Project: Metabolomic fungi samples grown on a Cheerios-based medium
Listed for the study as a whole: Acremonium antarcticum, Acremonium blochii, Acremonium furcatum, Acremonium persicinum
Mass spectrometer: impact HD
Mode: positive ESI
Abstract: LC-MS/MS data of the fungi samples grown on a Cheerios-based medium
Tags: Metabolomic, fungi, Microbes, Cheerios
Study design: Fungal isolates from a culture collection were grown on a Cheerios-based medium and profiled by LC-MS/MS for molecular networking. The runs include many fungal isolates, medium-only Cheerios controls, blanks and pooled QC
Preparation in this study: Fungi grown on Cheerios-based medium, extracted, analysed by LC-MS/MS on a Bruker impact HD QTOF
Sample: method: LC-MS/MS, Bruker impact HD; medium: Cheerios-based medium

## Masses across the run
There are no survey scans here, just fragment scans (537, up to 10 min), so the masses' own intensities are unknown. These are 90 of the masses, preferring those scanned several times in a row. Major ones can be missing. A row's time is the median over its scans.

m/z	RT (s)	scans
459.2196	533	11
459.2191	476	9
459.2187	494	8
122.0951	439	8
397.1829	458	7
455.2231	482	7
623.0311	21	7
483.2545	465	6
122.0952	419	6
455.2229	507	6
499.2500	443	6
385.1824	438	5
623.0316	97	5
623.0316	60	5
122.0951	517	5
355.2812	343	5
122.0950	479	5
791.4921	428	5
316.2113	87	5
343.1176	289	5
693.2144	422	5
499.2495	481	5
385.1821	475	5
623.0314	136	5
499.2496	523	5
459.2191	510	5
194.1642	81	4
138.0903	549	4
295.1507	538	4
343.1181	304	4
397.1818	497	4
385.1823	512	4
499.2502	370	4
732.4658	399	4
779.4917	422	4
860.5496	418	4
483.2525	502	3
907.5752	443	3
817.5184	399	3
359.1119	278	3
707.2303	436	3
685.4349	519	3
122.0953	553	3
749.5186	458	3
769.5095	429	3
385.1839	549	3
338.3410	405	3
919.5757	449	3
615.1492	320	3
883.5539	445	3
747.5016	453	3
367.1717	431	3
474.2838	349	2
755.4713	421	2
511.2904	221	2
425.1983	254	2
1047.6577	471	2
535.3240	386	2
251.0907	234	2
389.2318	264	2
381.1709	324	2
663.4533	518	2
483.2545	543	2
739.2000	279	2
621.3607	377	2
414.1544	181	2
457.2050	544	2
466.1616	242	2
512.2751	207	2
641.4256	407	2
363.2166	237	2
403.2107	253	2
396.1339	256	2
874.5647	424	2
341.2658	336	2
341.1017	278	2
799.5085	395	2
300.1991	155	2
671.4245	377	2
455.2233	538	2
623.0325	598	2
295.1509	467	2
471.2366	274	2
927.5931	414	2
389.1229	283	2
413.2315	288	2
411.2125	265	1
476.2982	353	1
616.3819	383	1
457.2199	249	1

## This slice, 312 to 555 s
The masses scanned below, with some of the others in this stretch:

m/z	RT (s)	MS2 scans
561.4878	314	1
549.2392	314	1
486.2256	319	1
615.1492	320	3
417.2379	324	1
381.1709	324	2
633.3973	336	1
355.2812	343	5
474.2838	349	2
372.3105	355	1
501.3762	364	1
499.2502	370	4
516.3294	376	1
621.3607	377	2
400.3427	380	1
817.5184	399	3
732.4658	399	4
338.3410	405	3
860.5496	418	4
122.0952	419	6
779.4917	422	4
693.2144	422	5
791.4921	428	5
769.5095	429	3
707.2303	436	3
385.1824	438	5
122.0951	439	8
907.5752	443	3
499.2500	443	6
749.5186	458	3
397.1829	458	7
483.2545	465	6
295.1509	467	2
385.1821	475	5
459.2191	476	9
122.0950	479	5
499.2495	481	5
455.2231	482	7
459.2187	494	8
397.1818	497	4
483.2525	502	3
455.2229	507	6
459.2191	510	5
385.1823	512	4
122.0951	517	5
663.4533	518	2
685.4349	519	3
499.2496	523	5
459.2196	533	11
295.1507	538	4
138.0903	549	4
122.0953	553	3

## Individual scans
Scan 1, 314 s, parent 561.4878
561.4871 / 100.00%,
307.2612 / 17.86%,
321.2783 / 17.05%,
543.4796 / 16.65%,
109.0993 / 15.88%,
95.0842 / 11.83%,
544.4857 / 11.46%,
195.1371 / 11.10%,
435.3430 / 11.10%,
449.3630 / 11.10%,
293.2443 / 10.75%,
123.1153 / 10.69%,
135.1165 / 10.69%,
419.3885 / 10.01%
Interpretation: Ion formula probably C36H65O4+.

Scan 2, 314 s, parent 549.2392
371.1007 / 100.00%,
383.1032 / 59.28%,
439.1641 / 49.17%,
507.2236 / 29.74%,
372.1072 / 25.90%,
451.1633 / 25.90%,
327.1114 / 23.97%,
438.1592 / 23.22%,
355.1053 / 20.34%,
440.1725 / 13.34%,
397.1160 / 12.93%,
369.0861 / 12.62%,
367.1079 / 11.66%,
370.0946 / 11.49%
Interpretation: Ion formula probably C34H33N2O5+. This ion alone may not settle the call. (p = 0.73).
Peaks: 507.2236: C32H31N2O4+ (loss of C2H2O); 451.1633: C28H23N2O4+ (loss of C6H10O); 438.1592: C32H22O2+•; 397.1160: C24H17N2O4+; 372.1072: C22H16N2O4+•; 371.1007: C22H15N2O4+; 370.0946: C27H14O2+•; 369.0861: C22H13N2O4+; 355.1053: C22H15N2O3+; 327.1114: C21H15N2O2+

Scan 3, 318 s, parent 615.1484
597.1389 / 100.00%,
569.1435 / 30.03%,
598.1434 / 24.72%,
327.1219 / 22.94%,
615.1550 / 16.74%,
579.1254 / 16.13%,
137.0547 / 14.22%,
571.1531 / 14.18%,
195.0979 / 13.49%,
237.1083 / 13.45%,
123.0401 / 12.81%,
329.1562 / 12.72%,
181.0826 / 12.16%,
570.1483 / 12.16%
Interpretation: Mass differences fit 2 H2O to 579.1254. Formula candidates: C31H27ClF3N2O6+ 0.49; C30H27F3N2O7P+ 0.49.

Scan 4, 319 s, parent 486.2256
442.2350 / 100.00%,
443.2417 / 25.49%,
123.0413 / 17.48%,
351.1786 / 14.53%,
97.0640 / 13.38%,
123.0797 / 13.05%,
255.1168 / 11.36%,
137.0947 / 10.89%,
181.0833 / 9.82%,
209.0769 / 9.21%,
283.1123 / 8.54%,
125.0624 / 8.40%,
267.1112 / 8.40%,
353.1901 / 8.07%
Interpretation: Mass differences fit CO2 to 442.2350. Low-mass fragments fit 123.0797 C8H11O+.

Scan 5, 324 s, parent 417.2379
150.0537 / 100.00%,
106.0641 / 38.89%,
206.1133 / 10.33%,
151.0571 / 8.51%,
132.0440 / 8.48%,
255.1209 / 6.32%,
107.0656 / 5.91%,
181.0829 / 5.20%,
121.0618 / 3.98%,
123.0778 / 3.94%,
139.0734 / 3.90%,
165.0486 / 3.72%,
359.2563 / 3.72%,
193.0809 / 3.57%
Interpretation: Ion formula probably C23H33N2O5+. This ion alone may not settle the call. (p = 0.55).
Peaks: 255.1209: C13H19O5+; 150.0537: C8H8NO2+; 132.0440: C8H6NO+; 106.0641: C7H8N+

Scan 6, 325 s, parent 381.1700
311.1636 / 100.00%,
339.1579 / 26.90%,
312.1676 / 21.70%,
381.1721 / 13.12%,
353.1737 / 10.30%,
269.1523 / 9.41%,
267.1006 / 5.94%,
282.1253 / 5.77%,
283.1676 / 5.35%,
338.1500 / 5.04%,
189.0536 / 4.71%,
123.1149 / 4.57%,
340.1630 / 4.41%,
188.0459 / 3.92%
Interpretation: C23H25O5+; most likely C23H24O5 as [M+H]+. No structure assigned. (p = 0.92).
Chance of each structure for C23H24O5 [M+H]+: rotiorin, CCC(C)C=C(C)C=CC1=CC2=CC3=C(C(C)=O)C(=O)OC3(C)C(=O)C2=CO1: 35%; CCC(C)C=C(C)C=CC1=CC2=CC(=O)C3(C)OC(=O)C(C(C)=O)=C3C2=CO1: 20%; something else: 45%
Peaks: 353.1737: C22H25O4+ (loss of CO); 339.1579: C21H23O4+ (loss of C2H2O); 311.1636: C20H23O3+ (loss of C3H2O2); 283.1676: C19H23O2+ (loss of C4H2O3); 269.1523: C18H21O2+; 267.1006: C17H15O3+; 189.0536: C11H9O3+

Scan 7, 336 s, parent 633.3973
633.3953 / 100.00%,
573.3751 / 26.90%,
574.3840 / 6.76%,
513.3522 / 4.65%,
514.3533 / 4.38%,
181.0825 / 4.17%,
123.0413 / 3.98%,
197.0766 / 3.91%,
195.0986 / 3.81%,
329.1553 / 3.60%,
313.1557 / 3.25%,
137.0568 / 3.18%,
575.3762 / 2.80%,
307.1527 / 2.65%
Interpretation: Ion formula probably C34H58NaO9+. (p = 0.87).
Peaks: 633.3953: precursor; 574.3840: C34H54O7+•; 329.1553: C14H26NaO7+; 307.1527: C17H23O5+; 197.0766: C8H14NaO4+; 195.0986: C9H16NaO3+; 181.0825: C8H14NaO3+; 137.0568: C6H10NaO2+

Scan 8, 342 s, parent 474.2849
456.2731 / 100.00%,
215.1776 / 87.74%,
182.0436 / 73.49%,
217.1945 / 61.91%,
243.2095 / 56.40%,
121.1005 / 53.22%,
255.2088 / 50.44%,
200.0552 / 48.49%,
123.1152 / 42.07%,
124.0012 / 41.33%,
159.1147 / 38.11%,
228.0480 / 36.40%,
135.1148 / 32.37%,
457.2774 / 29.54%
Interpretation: Composition C27H40NO6+; not identified further. (p = 0.99).
Peaks: 456.2731: C27H38NO5+ (loss of H2O); 255.2088: C19H27+; 243.2095: C18H27+; 228.0480: C9H10NO6+; 217.1945: C16H25+; 215.1776: C16H23+; 182.0436: C8H8NO4+; 123.1152: C9H15+; 121.1005: C9H13+

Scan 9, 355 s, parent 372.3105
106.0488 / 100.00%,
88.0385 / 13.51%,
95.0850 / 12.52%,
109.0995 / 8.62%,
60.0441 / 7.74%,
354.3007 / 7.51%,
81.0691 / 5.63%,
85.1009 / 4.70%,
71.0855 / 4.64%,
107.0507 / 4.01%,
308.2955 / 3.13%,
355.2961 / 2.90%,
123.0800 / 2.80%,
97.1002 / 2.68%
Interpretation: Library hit: Ser-C18:0; C21H41NO4; [M+H]+; CCCCCCCCCCCCCCCCCC(=O)NC(CO)C(=O)O. Chain isomers are possible.
Peaks: 109.0995: C8H13+; 106.0488: C3H8NO3+; 97.1002: C7H13+; 95.0850: C7H11+; 88.0385: C3H6NO2+; 85.1009: C6H13+; 81.0691: C6H9+

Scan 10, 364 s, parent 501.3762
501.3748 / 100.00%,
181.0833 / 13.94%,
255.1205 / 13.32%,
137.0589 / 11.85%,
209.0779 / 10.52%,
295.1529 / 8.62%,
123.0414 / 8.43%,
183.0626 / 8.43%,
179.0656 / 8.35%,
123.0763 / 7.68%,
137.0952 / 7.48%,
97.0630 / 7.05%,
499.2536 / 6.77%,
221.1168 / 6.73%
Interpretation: Low-mass fragments fit 137.0952 C9H13O+.

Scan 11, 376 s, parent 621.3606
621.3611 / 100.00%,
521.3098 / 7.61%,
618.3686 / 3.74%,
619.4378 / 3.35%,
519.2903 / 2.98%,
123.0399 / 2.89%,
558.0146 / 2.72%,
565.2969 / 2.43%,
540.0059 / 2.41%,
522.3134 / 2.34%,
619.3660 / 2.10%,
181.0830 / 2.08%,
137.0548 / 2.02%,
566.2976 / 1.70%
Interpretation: Mass differences fit C4H8 to 565.2969.

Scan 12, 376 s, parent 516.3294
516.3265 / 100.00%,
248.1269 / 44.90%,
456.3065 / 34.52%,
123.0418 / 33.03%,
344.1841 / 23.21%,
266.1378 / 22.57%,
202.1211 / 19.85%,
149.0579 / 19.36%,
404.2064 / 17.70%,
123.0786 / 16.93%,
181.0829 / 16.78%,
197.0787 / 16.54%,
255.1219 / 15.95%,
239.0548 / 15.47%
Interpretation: C28H47NNaO6+; most likely C28H47NO6 as [M+Na]+. No structure assigned. A better scan would help confirm this. (p = 0.83).
Peaks: 516.3265: precursor; 456.3065: C26H43NNaO4+ (loss of C2H4O2); 266.1378: C14H20NO4+; 255.1219: C13H19O5+; 248.1269: C14H18NO3+; 202.1211: C13H16NO+; 197.0787: C10H13O4+; 181.0829: C8H14NaO3+; 149.0579: C9H9O2+

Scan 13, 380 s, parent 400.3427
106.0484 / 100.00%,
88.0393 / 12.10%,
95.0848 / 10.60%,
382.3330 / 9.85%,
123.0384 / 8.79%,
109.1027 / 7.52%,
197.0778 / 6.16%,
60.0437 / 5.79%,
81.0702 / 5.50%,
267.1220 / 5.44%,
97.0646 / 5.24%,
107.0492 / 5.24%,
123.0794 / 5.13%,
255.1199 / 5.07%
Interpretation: Composition C23H46NO4+; not identified further. (p = 1.00). Class: Carboxylic acids and derivatives.
Peaks: 123.0794: C8H11O+; 106.0484: C3H8NO3+; 97.0646: C6H9O+; 95.0848: C7H11+; 88.0393: C3H6NO2+; 81.0702: C6H9+; 60.0437: C2H6NO+

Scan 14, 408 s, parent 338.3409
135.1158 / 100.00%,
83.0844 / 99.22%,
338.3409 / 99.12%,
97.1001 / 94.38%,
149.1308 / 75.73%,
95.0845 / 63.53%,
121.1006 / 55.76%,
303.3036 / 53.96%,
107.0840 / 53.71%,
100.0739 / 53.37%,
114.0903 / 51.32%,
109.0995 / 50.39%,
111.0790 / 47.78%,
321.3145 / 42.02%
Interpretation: C22H44NO+; most likely C22H43NO as [M+H]+. No structure assigned. (p = 0.96). Class: Fatty Acyls.
Peaks: 338.3409: precursor; 321.3145: C22H41O+ (loss of NH3); 303.3036: C22H39+ (loss of H2O + NH3); 149.1308: C11H17+; 135.1158: C10H15+; 121.1006: C9H13+; 114.0903: C6H12NO+; 111.0790: C7H11O+; 109.0995: C8H13+; 107.0840: C8H11+; 97.1001: C7H13+; 95.0845: C7H11+; 83.0844: C6H11+

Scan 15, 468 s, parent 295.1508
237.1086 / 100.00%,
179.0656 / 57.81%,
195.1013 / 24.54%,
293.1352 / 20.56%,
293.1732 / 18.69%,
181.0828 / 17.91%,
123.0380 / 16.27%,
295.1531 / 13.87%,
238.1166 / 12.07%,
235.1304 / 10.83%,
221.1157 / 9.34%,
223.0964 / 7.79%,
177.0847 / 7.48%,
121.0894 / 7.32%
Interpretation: Ion formula probably C14H24NaO5+. (p = 0.80).
Chance of each structure for C14H24O5 [M+Na]+: 1,2-bis[(4S)-2,2-dimethyl-1,3-dioxolan-4-yl]but-3-en-2-ol, C=CC(O)(CC1COC(C)(C)O1)C1COC(C)(C)O1: 16%; something else: 84%
Peaks: 295.1531: precursor; 237.1086: C11H18NaO4+ (loss of C3H6O); 235.1304: C14H19O3+; 221.1157: C13H17O3+; 195.1013: C11H15O3+; 181.0828: C8H14NaO3+

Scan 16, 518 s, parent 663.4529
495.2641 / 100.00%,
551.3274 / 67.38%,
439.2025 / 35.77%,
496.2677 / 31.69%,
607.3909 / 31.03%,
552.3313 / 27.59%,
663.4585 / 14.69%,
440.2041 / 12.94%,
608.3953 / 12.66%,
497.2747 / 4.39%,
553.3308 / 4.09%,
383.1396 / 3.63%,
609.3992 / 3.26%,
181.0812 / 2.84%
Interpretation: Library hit: Tris(2,4-di-tert-butylphenyl)phosphate; C42H63O4P; [M+H]+; c1(C(C)(C)C)ccc(OP(=O)(Oc2ccc(C(C)(C)C)cc2C(C)(C)C)Oc2ccc(C(C)(C)C)cc2C(C)(C)C)c(C(C)(C)C)c1. No standard was run, so an isomer is possible. Belongs to Organic acids and derivatives / Organic phosphoric acids and derivatives.
Peaks: 551.3274: C34H48O4P+; 495.2641: C30H40O4P+; 439.2025: C26H32O4P+; 383.1396: C22H24O4P+

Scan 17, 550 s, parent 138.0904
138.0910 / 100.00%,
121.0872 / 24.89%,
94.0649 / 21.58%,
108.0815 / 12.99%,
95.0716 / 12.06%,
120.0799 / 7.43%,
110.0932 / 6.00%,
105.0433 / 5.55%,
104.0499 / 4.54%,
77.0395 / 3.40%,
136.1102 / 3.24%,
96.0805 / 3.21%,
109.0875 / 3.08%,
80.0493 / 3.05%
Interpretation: C8H12NO+; most likely C8H11NO as [M+H]+. No structure assigned. (p = 0.90).
Peaks: 138.0910: precursor; 121.0872: C8H11N+•; 120.0799: C8H10N+ (loss of H2O); 96.0805: C6H10N+ (loss of C2H2O); 94.0649: C6H8N+ (loss of C2H4O); 80.0493: C5H6N+ (loss of C3H6O)

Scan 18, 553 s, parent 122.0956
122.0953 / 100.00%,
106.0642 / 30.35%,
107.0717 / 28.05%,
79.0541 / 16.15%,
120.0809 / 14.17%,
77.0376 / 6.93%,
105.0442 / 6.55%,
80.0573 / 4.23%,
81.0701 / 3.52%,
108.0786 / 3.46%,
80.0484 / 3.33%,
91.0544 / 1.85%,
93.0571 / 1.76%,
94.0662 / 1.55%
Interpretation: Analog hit: 3,5-Dimethylpyridine | Cc1cncc(C)c1 | [M+H]+ | delta +14.0157 | +CH2. Ion C8H12N+, neutral C8H11N. Most simply one more CH2 (methylated form or homolog), position undetermined. Treat the relationship as a lead only.
Peaks: 122.0953: precursor; 107.0717: C7H9N+•; 106.0642: C7H8N+ (loss of CH4); 91.0544: C7H7+ (loss of CH5N); 81.0701: C6H9+ (loss of C2H3N); 80.0484: C5H6N+ (loss of C3H6); 79.0541: C6H7+ (loss of C2H5N); 77.0376: C6H5+ (loss of C2H7N)

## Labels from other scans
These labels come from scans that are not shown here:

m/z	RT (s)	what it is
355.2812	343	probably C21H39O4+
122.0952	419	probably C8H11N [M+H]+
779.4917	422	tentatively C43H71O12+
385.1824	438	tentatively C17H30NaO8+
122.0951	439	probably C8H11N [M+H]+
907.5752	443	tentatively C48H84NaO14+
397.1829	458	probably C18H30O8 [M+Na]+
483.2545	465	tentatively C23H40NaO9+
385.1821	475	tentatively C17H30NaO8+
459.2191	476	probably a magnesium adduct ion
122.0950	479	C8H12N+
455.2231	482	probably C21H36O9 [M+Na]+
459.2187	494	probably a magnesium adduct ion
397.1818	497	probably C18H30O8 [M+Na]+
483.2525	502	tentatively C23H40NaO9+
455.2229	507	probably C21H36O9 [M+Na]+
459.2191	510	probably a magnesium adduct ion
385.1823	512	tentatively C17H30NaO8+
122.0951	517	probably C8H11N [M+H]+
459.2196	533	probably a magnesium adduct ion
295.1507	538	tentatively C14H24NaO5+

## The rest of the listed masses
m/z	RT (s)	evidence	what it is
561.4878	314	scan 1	tentatively C36H65O4+
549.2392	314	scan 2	tentatively C34H33N2O5+
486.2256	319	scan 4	unassigned
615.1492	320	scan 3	unassigned
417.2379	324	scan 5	tentatively C23H33N2O5+
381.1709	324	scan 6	probably C23H24O5 [M+H]+
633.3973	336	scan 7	tentatively C34H58NaO9+
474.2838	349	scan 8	C27H40NO6+
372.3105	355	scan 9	putatively Ser-C18:0 or an isomer, C21H41NO4 [M+H]+
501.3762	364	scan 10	unassigned
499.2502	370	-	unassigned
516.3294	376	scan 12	probably C28H47NO6 [M+Na]+
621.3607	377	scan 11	unassigned
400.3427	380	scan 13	C23H46NO4+
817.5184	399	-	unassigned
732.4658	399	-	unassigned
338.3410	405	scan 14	probably C22H43NO [M+H]+
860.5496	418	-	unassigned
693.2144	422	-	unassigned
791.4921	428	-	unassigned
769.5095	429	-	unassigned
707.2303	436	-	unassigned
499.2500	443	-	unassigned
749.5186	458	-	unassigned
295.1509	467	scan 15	tentatively C14H24NaO5+
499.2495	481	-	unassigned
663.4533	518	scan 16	putatively Tris(2,4-di-tert-butylphenyl)phosphate, C42H63O4P [M+H]+, usually a lab contaminant
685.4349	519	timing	probably [M+Na]+ of the molecule that gives 663.4533 (putatively Tris(2,4-di-tert-butylphenyl)phosphate), usually a lab contaminant
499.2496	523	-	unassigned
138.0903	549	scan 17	probably C8H11NO [M+H]+
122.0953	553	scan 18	probably C8H11N [M+H]+

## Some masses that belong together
- At 518 s, 2 masses probably come from one molecule, putatively Tris(2,4-di-tert-butylphenyl)phosphate (C42H63O4P), usually a lab contaminant: 663.4533 [M+H]+ and 685.4349 [M+Na]+.